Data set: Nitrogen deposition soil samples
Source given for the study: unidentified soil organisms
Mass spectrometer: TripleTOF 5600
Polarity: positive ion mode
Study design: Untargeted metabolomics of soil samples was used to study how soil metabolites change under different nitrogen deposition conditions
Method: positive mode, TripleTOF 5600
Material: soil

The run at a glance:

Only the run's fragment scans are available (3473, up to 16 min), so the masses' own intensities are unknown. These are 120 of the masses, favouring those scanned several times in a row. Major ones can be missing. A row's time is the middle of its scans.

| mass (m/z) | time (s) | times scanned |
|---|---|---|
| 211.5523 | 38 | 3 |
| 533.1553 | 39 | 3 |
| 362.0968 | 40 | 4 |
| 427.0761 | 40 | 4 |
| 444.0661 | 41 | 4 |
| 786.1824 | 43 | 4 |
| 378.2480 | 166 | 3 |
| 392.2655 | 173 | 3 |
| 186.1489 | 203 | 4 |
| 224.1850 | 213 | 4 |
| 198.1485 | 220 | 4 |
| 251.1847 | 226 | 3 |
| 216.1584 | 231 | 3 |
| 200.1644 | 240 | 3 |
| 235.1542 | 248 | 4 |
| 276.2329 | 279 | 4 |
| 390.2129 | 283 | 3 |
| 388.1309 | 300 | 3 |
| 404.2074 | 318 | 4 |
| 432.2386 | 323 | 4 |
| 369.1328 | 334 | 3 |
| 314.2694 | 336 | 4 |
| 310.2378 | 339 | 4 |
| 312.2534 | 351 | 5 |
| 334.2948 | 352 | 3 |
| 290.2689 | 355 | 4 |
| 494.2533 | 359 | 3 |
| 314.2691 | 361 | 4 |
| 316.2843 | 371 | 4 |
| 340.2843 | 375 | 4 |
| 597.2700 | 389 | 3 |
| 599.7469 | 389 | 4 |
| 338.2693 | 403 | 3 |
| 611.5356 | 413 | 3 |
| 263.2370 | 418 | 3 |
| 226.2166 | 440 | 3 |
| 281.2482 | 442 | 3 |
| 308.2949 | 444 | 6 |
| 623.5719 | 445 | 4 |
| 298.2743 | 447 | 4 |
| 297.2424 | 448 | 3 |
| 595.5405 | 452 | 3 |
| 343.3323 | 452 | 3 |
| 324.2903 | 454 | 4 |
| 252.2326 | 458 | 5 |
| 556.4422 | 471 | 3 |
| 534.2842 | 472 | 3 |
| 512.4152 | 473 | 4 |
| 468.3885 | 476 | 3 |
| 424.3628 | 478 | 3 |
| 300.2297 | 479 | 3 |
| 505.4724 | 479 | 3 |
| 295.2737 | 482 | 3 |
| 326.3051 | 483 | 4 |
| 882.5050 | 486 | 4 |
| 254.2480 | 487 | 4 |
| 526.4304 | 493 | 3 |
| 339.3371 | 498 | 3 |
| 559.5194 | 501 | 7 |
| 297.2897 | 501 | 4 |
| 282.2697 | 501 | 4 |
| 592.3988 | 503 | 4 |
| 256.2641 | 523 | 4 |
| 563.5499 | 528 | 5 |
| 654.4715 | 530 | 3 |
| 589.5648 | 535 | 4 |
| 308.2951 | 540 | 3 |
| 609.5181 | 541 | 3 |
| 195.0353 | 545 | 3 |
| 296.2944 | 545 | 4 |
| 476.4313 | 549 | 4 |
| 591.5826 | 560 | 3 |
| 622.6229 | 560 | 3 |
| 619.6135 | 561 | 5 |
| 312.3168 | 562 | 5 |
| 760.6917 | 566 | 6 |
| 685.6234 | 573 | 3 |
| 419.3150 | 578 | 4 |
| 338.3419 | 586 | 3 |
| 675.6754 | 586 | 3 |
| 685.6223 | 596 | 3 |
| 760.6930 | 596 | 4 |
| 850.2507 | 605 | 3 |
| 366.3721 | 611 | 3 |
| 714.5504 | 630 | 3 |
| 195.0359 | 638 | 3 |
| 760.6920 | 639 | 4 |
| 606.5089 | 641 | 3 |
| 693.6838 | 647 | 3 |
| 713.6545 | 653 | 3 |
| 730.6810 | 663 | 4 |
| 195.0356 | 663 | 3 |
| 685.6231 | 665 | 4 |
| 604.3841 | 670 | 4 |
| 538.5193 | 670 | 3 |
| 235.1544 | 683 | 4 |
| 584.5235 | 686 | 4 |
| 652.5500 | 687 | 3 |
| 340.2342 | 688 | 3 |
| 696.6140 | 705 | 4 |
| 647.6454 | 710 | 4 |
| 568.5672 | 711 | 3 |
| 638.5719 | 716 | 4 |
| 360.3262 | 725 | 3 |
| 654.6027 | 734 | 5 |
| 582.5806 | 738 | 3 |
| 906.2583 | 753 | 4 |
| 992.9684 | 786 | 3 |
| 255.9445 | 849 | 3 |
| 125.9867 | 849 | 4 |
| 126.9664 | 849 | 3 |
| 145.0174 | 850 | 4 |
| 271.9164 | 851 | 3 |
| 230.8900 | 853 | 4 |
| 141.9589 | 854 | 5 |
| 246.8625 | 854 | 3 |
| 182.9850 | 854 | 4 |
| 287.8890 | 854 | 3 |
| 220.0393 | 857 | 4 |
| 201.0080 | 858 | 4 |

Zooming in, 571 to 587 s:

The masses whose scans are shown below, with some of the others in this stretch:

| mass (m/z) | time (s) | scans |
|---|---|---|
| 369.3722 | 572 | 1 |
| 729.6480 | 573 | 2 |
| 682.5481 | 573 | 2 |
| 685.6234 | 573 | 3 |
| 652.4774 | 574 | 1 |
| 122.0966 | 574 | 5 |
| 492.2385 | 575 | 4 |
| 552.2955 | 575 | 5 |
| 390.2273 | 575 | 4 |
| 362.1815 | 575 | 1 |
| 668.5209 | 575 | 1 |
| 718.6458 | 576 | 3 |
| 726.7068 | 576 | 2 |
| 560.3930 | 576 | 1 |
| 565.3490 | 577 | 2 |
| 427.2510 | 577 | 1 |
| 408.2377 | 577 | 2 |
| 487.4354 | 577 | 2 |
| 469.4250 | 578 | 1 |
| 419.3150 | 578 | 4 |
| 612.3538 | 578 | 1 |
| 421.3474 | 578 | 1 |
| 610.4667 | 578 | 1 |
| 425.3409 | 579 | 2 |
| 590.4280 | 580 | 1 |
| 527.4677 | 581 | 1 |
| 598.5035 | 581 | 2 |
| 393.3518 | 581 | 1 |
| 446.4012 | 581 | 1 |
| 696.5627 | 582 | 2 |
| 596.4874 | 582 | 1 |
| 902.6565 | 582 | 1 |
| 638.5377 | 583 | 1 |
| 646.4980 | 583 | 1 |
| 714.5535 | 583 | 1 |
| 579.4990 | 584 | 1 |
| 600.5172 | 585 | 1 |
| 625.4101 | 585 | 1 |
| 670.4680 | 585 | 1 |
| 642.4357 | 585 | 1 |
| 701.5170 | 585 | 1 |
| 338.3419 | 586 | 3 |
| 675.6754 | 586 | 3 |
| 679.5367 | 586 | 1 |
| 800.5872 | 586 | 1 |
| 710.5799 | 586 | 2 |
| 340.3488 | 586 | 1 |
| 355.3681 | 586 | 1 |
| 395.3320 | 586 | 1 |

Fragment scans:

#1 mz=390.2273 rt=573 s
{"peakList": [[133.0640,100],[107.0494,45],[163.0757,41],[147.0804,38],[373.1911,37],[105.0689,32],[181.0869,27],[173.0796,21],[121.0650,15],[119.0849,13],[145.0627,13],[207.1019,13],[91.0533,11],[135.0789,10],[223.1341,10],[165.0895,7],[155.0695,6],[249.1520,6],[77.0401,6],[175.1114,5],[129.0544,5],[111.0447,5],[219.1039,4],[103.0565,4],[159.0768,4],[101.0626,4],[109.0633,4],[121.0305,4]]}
Composition C22H32NO5+; not identified further. Estimated probability 0.99.
Peaks:
91.0533 C7H7+
105.0689 C8H9+
107.0494 C7H7O+
111.0447 C6H7O2+
119.0849 C9H11+
121.0650 C8H9O+
129.0544 C6H9O3+
133.0640 C9H9O+
147.0804 C10H11O+
155.0695 C8H11O3+
163.0757 C10H11O2+
175.1114 C12H15O+
181.0869 C10H13O3+
207.1019 C12H15O3+
223.1341 C13H19O3+

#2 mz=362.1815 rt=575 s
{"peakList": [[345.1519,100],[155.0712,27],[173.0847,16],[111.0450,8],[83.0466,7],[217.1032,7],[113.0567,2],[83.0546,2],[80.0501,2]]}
Small ions: 155.0712 C8H11O3+, 111.0450 C6H7O2+.

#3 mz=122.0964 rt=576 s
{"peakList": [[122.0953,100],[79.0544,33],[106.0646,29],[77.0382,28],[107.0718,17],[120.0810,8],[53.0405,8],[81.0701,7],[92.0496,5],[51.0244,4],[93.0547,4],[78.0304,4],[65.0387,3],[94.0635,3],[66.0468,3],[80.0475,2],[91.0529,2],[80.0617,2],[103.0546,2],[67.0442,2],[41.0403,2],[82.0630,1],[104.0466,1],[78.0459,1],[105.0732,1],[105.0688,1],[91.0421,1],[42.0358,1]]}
C8H12N+; most likely C8H11N as [M+H]+. No structure assigned. Estimated probability 0.99. Likely class: Pyridines and derivatives.
Peaks:
65.0387 C5H5+ loss of C3H7N
77.0382 C6H5+ loss of C2H7N
79.0544 C6H7+ loss of C2H5N
81.0701 C6H9+ loss of C2H3N
92.0496 C6H6N+ loss of C2H6
106.0646 C7H8N+ loss of CH4
122.0953 C8H12N+ precursor
Candidates for C8H11N [M+H]+, with the chance of each:
2,4,6-Trimethylpyridine, Cc1cc(C)nc(C)c1: 0.15
2,3,6-trimethylpyridine, Cc1ccc(C)c(C)n1: 0.06
2,3,5-Trimethylpyridine, Cc1cnc(C)c(C)c1: 0.04
something else: 0.75

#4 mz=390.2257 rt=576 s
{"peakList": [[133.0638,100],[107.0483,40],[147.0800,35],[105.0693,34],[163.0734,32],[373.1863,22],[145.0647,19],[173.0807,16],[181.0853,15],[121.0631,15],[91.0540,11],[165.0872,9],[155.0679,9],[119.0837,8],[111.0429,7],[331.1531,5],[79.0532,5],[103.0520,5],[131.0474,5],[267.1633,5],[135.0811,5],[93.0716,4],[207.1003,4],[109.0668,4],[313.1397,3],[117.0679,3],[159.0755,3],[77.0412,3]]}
Composition C22H32NO5+; not identified further. Estimated probability 0.99.
Peaks:
79.0532 C6H7+
91.0540 C7H7+
105.0693 C8H9+
107.0483 C7H7O+
133.0638 C9H9O+
135.0811 C9H11O+
145.0647 C10H9O+
147.0800 C10H11O+
173.0807 C8H13O4+
181.0853 C10H13O3+
331.1531 C19H23O5+ loss of C3H9N

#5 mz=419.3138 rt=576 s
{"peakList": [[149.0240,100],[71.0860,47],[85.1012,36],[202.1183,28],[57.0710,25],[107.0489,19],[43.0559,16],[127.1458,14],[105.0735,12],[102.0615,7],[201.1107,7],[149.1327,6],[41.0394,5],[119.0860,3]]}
Tentative: Bis(3,5,5-trimethylhexyl) phthalate (C26H42O4, [M+H]+), CC(CCOC(=O)c1ccccc1C(=O)OCCC(C)CC(C)(C)C)CC(C)(C)C, or a close isomer.
Peaks:
57.0710 C4H9+
71.0860 C5H11+
85.1012 C6H13+
149.0240 C8H5O3+

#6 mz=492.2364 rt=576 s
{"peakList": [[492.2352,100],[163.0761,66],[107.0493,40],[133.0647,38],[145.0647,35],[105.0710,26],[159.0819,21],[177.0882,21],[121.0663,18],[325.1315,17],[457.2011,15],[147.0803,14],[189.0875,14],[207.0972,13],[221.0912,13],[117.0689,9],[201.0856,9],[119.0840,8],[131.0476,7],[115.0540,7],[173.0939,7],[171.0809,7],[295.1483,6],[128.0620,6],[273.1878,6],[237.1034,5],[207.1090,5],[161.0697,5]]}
Composition C29H34NO6+; not identified further. Estimated probability 0.99.
Peaks:
105.0710 C8H9+
107.0493 C7H7O+
115.0540 C9H7+
117.0689 C9H9+
133.0647 C9H9O+
145.0647 C10H9O+
147.0803 C10H11O+
163.0761 C10H11O2+
171.0809 C12H11O+
295.1483 C23H19+
325.1315 C19H19NO4+•
457.2011 C29H29O5+ loss of H2O + NH3
492.2352 C29H34NO6+ precursor

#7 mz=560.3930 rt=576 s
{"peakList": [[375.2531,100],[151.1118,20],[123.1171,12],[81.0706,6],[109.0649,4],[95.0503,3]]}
Level 3: TG 30:6 | C33H50O6 | [M+NH4]+. Only the total of carbons and double bonds is known.
Peaks:
81.0706 C6H9+
123.1171 C9H15+
151.1118 C10H15O+
375.2531 C23H35O4+

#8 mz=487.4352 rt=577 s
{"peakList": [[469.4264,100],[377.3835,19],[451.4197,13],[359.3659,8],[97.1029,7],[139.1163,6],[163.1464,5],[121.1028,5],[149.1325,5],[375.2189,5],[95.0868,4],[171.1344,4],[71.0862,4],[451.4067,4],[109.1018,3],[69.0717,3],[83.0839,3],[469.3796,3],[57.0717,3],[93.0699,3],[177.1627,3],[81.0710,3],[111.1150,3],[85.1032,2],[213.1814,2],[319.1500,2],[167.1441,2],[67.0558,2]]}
Composition C29H59O5+; not identified further. This ion alone may not settle the call. Estimated probability 0.93.
Peaks:
149.1325 C11H17+
359.3659 C26H47+
469.4264 C29H57O4+ loss of H2O

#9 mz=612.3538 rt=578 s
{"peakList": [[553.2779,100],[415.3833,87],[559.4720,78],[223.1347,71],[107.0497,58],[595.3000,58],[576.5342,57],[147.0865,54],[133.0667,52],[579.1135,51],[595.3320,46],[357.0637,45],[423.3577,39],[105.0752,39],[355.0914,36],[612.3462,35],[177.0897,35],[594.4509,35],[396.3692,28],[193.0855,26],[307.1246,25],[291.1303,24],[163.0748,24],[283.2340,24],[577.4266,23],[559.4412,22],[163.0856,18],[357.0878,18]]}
Losses from the precursor: C3H9N to 553.2779. Small ions: 107.0497 C7H7O+.

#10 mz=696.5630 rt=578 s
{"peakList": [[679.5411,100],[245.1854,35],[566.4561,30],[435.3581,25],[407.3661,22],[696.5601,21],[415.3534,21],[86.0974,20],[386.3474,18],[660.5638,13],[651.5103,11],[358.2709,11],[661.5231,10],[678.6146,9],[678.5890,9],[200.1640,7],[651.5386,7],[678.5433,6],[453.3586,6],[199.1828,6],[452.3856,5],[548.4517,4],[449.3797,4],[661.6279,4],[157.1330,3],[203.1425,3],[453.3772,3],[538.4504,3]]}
C38H74N5O6+; most likely C38H70N4O6 as [M+NH4]+. No structure assigned. Estimated probability 0.84.
Peaks:
86.0974 C5H12N+
200.1640 C11H22NO2+
245.1854 C12H25N2O3+
358.2709 C18H36N3O4+
386.3474 C20H44N5O2+
407.3661 C25H47N2O2+
415.3534 C23H47N2O4+
435.3581 C26H47N2O3+
452.3856 C26H50N3O3+
453.3586 C27H49O5+
548.4517 C31H58N5O3+
651.5103 C36H67N4O6+ loss of C2H7N
651.5386 C37H71N4O5+ loss of CH3NO
661.5231 C38H69N4O5+ loss of H2O + NH3
679.5411 C38H71N4O6+ loss of NH3
696.5601 C38H74N5O6+ precursor
Candidates for C38H70N4O6 [M+NH4]+, with the chance of each:
CCCCCCCCCCCC1CC(=O)NC(CC(C)C)C(=O)NC(CC(C)C)C(=O)NC(CC(C)C)C(=O)NC(CC(C)C)C(=O)O1 (in silico): 0.08
CC(C)CCCCCCCCC1CC(=O)NC(CC(C)C)C(=O)NC(CC(C)C)C(=O)NC(CC(C)C)C(=O)NC(CC(C)C)C(=O)O1 (in silico): 0.04
something else: 0.88

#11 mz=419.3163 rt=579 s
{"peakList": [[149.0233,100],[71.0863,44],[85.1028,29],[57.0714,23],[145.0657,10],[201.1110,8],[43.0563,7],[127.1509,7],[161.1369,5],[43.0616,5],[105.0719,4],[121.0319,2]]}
Likely Diisononyl phthalate, CC(C)CCCCCCOC(=O)c1ccccc1C(=O)OCCCCCCC(C)C or a close isomer (C26H42O4, [M+H]+). A better scan would help confirm this. Estimated probability 0.71.
Peaks:
71.0863 C5H11+
145.0657 C10H9O+
149.0233 C8H5O3+
201.1110 C10H17O4+

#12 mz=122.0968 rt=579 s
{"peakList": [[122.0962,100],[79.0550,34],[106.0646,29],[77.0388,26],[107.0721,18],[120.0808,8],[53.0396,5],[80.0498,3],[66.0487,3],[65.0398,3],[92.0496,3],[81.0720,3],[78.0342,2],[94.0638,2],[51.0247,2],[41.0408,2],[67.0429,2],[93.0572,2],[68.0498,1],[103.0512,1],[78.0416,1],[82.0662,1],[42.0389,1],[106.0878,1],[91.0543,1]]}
C8H12N+; most likely C8H11N as [M+H]+. No structure assigned. Estimated probability 0.95.
Peaks:
53.0396 C4H5+ loss of C4H7N
77.0388 C6H5+ loss of C2H7N
78.0342 C5H4N+ loss of C3H8
79.0550 C6H7+ loss of C2H5N
80.0498 C5H6N+ loss of C3H6
92.0496 C6H6N+ loss of C2H6
106.0646 C7H8N+ loss of CH4
107.0721 C7H9N+•
122.0962 C8H12N+ precursor
Candidates for C8H11N [M+H]+, with the chance of each:
2,4,6-Trimethylpyridine, Cc1cc(C)nc(C)c1: 0.29
2,3,6-trimethylpyridine, Cc1ccc(C)c(C)n1: 0.06
something else: 0.65

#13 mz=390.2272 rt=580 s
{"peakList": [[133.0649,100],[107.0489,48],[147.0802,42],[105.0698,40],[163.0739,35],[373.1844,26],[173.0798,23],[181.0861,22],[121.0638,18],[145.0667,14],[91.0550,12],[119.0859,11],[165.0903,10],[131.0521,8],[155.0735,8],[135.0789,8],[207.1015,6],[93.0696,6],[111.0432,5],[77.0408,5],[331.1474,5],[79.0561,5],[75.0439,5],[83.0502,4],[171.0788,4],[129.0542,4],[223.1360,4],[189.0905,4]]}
Composition C22H32NO5+; not identified further. Estimated probability 0.99.
Peaks:
75.0439 C3H7O2+
83.0502 C5H7O+
91.0550 C7H7+
93.0696 C7H9+
105.0698 C8H9+
107.0489 C7H7O+
111.0432 C6H7O2+
119.0859 C9H11+
121.0638 C8H9O+
129.0542 C6H9O3+
133.0649 C9H9O+
147.0802 C10H11O+
165.0903 C10H13O2+
173.0798 C8H13O4+
181.0861 C10H13O3+
207.1015 C12H15O3+

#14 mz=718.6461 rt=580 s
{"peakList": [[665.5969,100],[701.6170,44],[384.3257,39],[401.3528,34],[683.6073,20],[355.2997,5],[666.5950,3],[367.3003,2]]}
C44H84N3O4+; most likely C44H80N2O4 as [M+NH4]+. No structure assigned. Estimated probability 0.72.
Peaks:
355.2997 C25H39O+
384.3257 C26H42NO+
401.3528 C26H45N2O+
665.5969 C44H77N2O2+ loss of 2 H2O + NH3
683.6073 C44H79N2O3+ loss of H2O + NH3
701.6170 C44H81N2O4+ loss of NH3

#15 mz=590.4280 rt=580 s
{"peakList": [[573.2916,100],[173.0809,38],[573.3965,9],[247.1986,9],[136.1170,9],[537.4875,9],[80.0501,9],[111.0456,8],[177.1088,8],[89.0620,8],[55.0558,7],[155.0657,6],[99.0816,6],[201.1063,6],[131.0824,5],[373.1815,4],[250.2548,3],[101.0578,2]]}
Small ions: 99.0816 C6H11O+, 80.0501 C5H6N+.

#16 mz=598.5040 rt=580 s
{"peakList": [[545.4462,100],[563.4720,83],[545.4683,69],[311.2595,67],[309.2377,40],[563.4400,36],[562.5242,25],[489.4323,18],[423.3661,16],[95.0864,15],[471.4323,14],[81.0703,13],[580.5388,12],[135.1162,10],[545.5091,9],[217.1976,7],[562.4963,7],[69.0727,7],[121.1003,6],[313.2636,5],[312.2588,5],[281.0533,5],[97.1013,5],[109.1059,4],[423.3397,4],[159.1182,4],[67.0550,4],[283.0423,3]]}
Tentative composition C35H68NO6+. A better scan would help confirm this.

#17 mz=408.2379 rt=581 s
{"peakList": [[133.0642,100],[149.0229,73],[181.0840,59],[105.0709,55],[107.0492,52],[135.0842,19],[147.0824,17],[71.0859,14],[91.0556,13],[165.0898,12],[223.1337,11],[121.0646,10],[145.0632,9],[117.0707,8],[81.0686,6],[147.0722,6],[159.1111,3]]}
C22H34NO6+; most likely C22H30O6 as [M+NH4]+. No structure assigned. Estimated probability 0.98.
Peaks:
71.0859 C5H11+
105.0709 C8H9+
107.0492 C7H7O+
117.0707 C9H9+
121.0646 C8H9O+
133.0642 C9H9O+
149.0229 C8H5O3+
223.1337 C13H19O3+

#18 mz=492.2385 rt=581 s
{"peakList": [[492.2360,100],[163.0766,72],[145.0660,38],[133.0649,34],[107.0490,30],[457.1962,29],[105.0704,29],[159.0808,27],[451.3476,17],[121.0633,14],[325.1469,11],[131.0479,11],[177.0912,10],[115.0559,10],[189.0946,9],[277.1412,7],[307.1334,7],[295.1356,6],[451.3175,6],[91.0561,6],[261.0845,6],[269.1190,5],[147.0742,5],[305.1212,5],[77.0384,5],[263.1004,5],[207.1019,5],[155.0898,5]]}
C29H34NO6+; most likely C29H30O6 as [M+NH4]+. No structure assigned. A better scan would help confirm this. Estimated probability 0.90.
Peaks:
77.0384 C6H5+
105.0704 C8H9+
107.0490 C7H7O+
133.0649 C9H9O+
145.0660 C10H9O+
159.0808 C11H11O+
177.0912 C11H13O2+
207.1019 C12H15O3+
269.1190 C17H17O3+
307.1334 C20H19O3+
325.1469 C23H19NO+•
492.2360 C29H34NO6+ precursor
Candidates for C29H30O6 [M+NH4]+, with the chance of each:
CC(c1ccc(OCC2CO2)cc1)(c1ccc(OCC2CO2)cc1)c1ccc(OCC2CO2)cc1: 0.10
c1cc(OCC2CO2)ccc1Cc1ccc(OCC2CO2)c(Cc2ccc(OCC3CO3)cc2)c1: 0.04
something else: 0.86

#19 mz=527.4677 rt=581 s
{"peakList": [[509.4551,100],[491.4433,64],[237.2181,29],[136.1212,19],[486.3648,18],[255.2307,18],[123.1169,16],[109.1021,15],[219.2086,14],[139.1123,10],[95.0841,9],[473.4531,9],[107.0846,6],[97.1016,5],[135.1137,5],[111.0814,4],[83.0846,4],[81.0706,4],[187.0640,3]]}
C32H63O5+; most likely C32H62O5 as [M+H]+. No structure assigned. Estimated probability 0.92.
Peaks:
97.1016 C7H13+
107.0846 C8H11+
109.1021 C8H13+
111.0814 C7H11O+
123.1169 C9H15+
139.1123 C9H15O+
255.2307 C16H31O2+
491.4433 C32H59O3+ loss of 2 H2O
509.4551 C32H61O4+ loss of H2O
Candidates for C32H62O5 [M+H]+, with the chance of each:
16-(16-hydroxyhexadecanoyloxy)hexadecanoic acid, O=C(O)CCCCCCCCCCCCCCCOC(=O)CCCCCCCCCCCCCCCO: 0.26
16-hydroxyhexadecanoyl 16-hydroxyhexadecanoate, O=C(CCCCCCCCCCCCCCCO)OC(=O)CCCCCCCCCCCCCCCO: 0.08
something else: 0.66

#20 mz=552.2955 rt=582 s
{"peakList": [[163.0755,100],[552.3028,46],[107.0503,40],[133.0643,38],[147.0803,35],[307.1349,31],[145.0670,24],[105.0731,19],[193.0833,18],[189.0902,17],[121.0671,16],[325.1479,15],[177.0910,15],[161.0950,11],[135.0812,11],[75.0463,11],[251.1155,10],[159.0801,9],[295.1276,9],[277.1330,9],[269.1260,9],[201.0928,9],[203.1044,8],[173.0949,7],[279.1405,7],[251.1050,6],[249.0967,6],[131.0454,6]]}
Tentative composition C32H42NO7+. Estimated probability 0.80.
Peaks:
107.0503 C7H7O+
133.0643 C9H9O+
135.0812 C9H11O+
147.0803 C10H11O+
159.0801 C11H11O+
163.0755 C10H11O2+
177.0910 C11H13O2+
189.0902 C12H13O2+
249.0967 C10H17O7+
307.1349 C20H19O3+

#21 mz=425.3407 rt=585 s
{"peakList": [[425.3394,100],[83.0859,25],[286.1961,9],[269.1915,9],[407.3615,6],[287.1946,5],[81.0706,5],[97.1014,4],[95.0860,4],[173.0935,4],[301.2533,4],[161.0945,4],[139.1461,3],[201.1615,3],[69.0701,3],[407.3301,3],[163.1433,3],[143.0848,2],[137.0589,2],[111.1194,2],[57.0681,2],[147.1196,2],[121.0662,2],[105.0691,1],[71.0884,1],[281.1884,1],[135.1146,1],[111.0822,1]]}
Composition C29H45O2+; not identified further. Estimated probability 0.92.
Peaks:
69.0701 C5H9+
81.0706 C6H9+
83.0859 C6H11+
95.0860 C7H11+
97.1014 C7H13+
105.0691 C8H9+
137.0589 C8H9O2+
143.0848 C11H11+
269.1915 C19H25O+
281.1884 C20H25O+
301.2533 C21H33O+
407.3301 C29H43O+ loss of H2O
425.3394 C29H45O2+ precursor

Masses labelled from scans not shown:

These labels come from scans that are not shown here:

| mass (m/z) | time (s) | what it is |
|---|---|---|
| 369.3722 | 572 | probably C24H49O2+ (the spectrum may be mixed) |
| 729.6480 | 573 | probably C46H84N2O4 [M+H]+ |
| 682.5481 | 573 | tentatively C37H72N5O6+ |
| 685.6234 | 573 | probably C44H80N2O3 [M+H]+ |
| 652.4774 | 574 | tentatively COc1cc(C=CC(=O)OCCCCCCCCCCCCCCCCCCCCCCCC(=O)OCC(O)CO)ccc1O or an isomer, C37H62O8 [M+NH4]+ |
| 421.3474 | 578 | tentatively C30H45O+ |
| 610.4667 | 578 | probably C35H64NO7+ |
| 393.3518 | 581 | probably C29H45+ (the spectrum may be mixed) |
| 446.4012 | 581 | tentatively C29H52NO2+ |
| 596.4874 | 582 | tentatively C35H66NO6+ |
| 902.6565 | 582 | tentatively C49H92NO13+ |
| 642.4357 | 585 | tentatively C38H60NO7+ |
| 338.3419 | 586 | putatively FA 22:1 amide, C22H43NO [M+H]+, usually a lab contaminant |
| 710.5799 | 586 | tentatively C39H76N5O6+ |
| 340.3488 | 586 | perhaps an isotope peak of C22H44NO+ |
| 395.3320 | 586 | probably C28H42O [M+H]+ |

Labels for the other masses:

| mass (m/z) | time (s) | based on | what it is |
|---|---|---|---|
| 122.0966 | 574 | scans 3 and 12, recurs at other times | probably C8H11N [M+H]+ (perhaps background, or a peak's tail) |
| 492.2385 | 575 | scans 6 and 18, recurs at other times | probably C29H30O6 [M+NH4]+ (perhaps background, or a peak's tail) |
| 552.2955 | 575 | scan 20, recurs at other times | tentatively C32H42NO7+ (perhaps background, or a peak's tail) |
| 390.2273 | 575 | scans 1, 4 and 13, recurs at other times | C22H32NO5+ (perhaps background, or a peak's tail) |
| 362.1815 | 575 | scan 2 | not assigned |
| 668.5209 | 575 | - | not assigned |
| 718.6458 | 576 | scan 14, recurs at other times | probably C44H80N2O4 [M+NH4]+ (perhaps background, or a peak's tail) |
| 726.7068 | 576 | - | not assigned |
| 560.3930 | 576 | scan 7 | TG 30:6, C33H50O6 [M+NH4]+ |
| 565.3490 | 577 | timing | probably [M+Na]+ of the molecule that gives 560.3930 (TG 30:6) |
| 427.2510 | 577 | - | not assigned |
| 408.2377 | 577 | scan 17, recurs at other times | probably C22H30O6 [M+NH4]+ (perhaps background, or a peak's tail) |
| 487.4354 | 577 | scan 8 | probably C29H59O5+ |
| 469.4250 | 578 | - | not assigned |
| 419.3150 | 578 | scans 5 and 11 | likely Diisononyl phthalate or an isomer, C26H42O4 [M+H]+, usually a lab contaminant |
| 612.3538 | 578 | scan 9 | not assigned |
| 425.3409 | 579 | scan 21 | C29H45O2+ |
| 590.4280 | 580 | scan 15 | not assigned |
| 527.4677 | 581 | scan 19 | probably C32H62O5 [M+H]+ |
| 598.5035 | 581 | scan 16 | tentatively C35H68NO6+ |
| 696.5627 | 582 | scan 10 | probably C38H70N4O6 [M+NH4]+ |
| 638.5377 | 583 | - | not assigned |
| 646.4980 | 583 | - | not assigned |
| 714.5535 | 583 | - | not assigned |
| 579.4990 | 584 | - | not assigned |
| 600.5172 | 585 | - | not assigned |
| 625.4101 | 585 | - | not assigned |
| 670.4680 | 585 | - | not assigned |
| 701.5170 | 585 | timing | probably [M+Na]+ of the molecule that gives 696.5627 (C38H70N4O6) |
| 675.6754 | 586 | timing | probably [2M+H]+ of the molecule that gives 338.3419 (putatively FA 22:1 amide), usually a lab contaminant |
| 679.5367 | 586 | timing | probably [M+H]+ of the molecule that gives 696.5627 (C38H70N4O6) |
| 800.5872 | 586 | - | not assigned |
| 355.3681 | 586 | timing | probably [M+NH4]+ of the molecule that gives 338.3419 (putatively FA 22:1 amide), usually a lab contaminant |

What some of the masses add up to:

- At 576 s, 2 masses probably come from one molecule, TG 30:6 (C33H50O6): 560.3930 [M+NH4]+ and 565.3490 [M+Na]+.
- At 582 s, 3 masses probably come from one molecule, C38H70N4O6: 696.5627 [M+NH4]+, 679.5367 [M+H]+ and 701.5170 [M+Na]+.
- At 586 s, 3 masses probably come from one molecule, putatively FA 22:1 amide (C22H43NO), usually a lab contaminant: 338.3419 [M+H]+, 355.3681 [M+NH4]+ and 675.6754 [2M+H]+.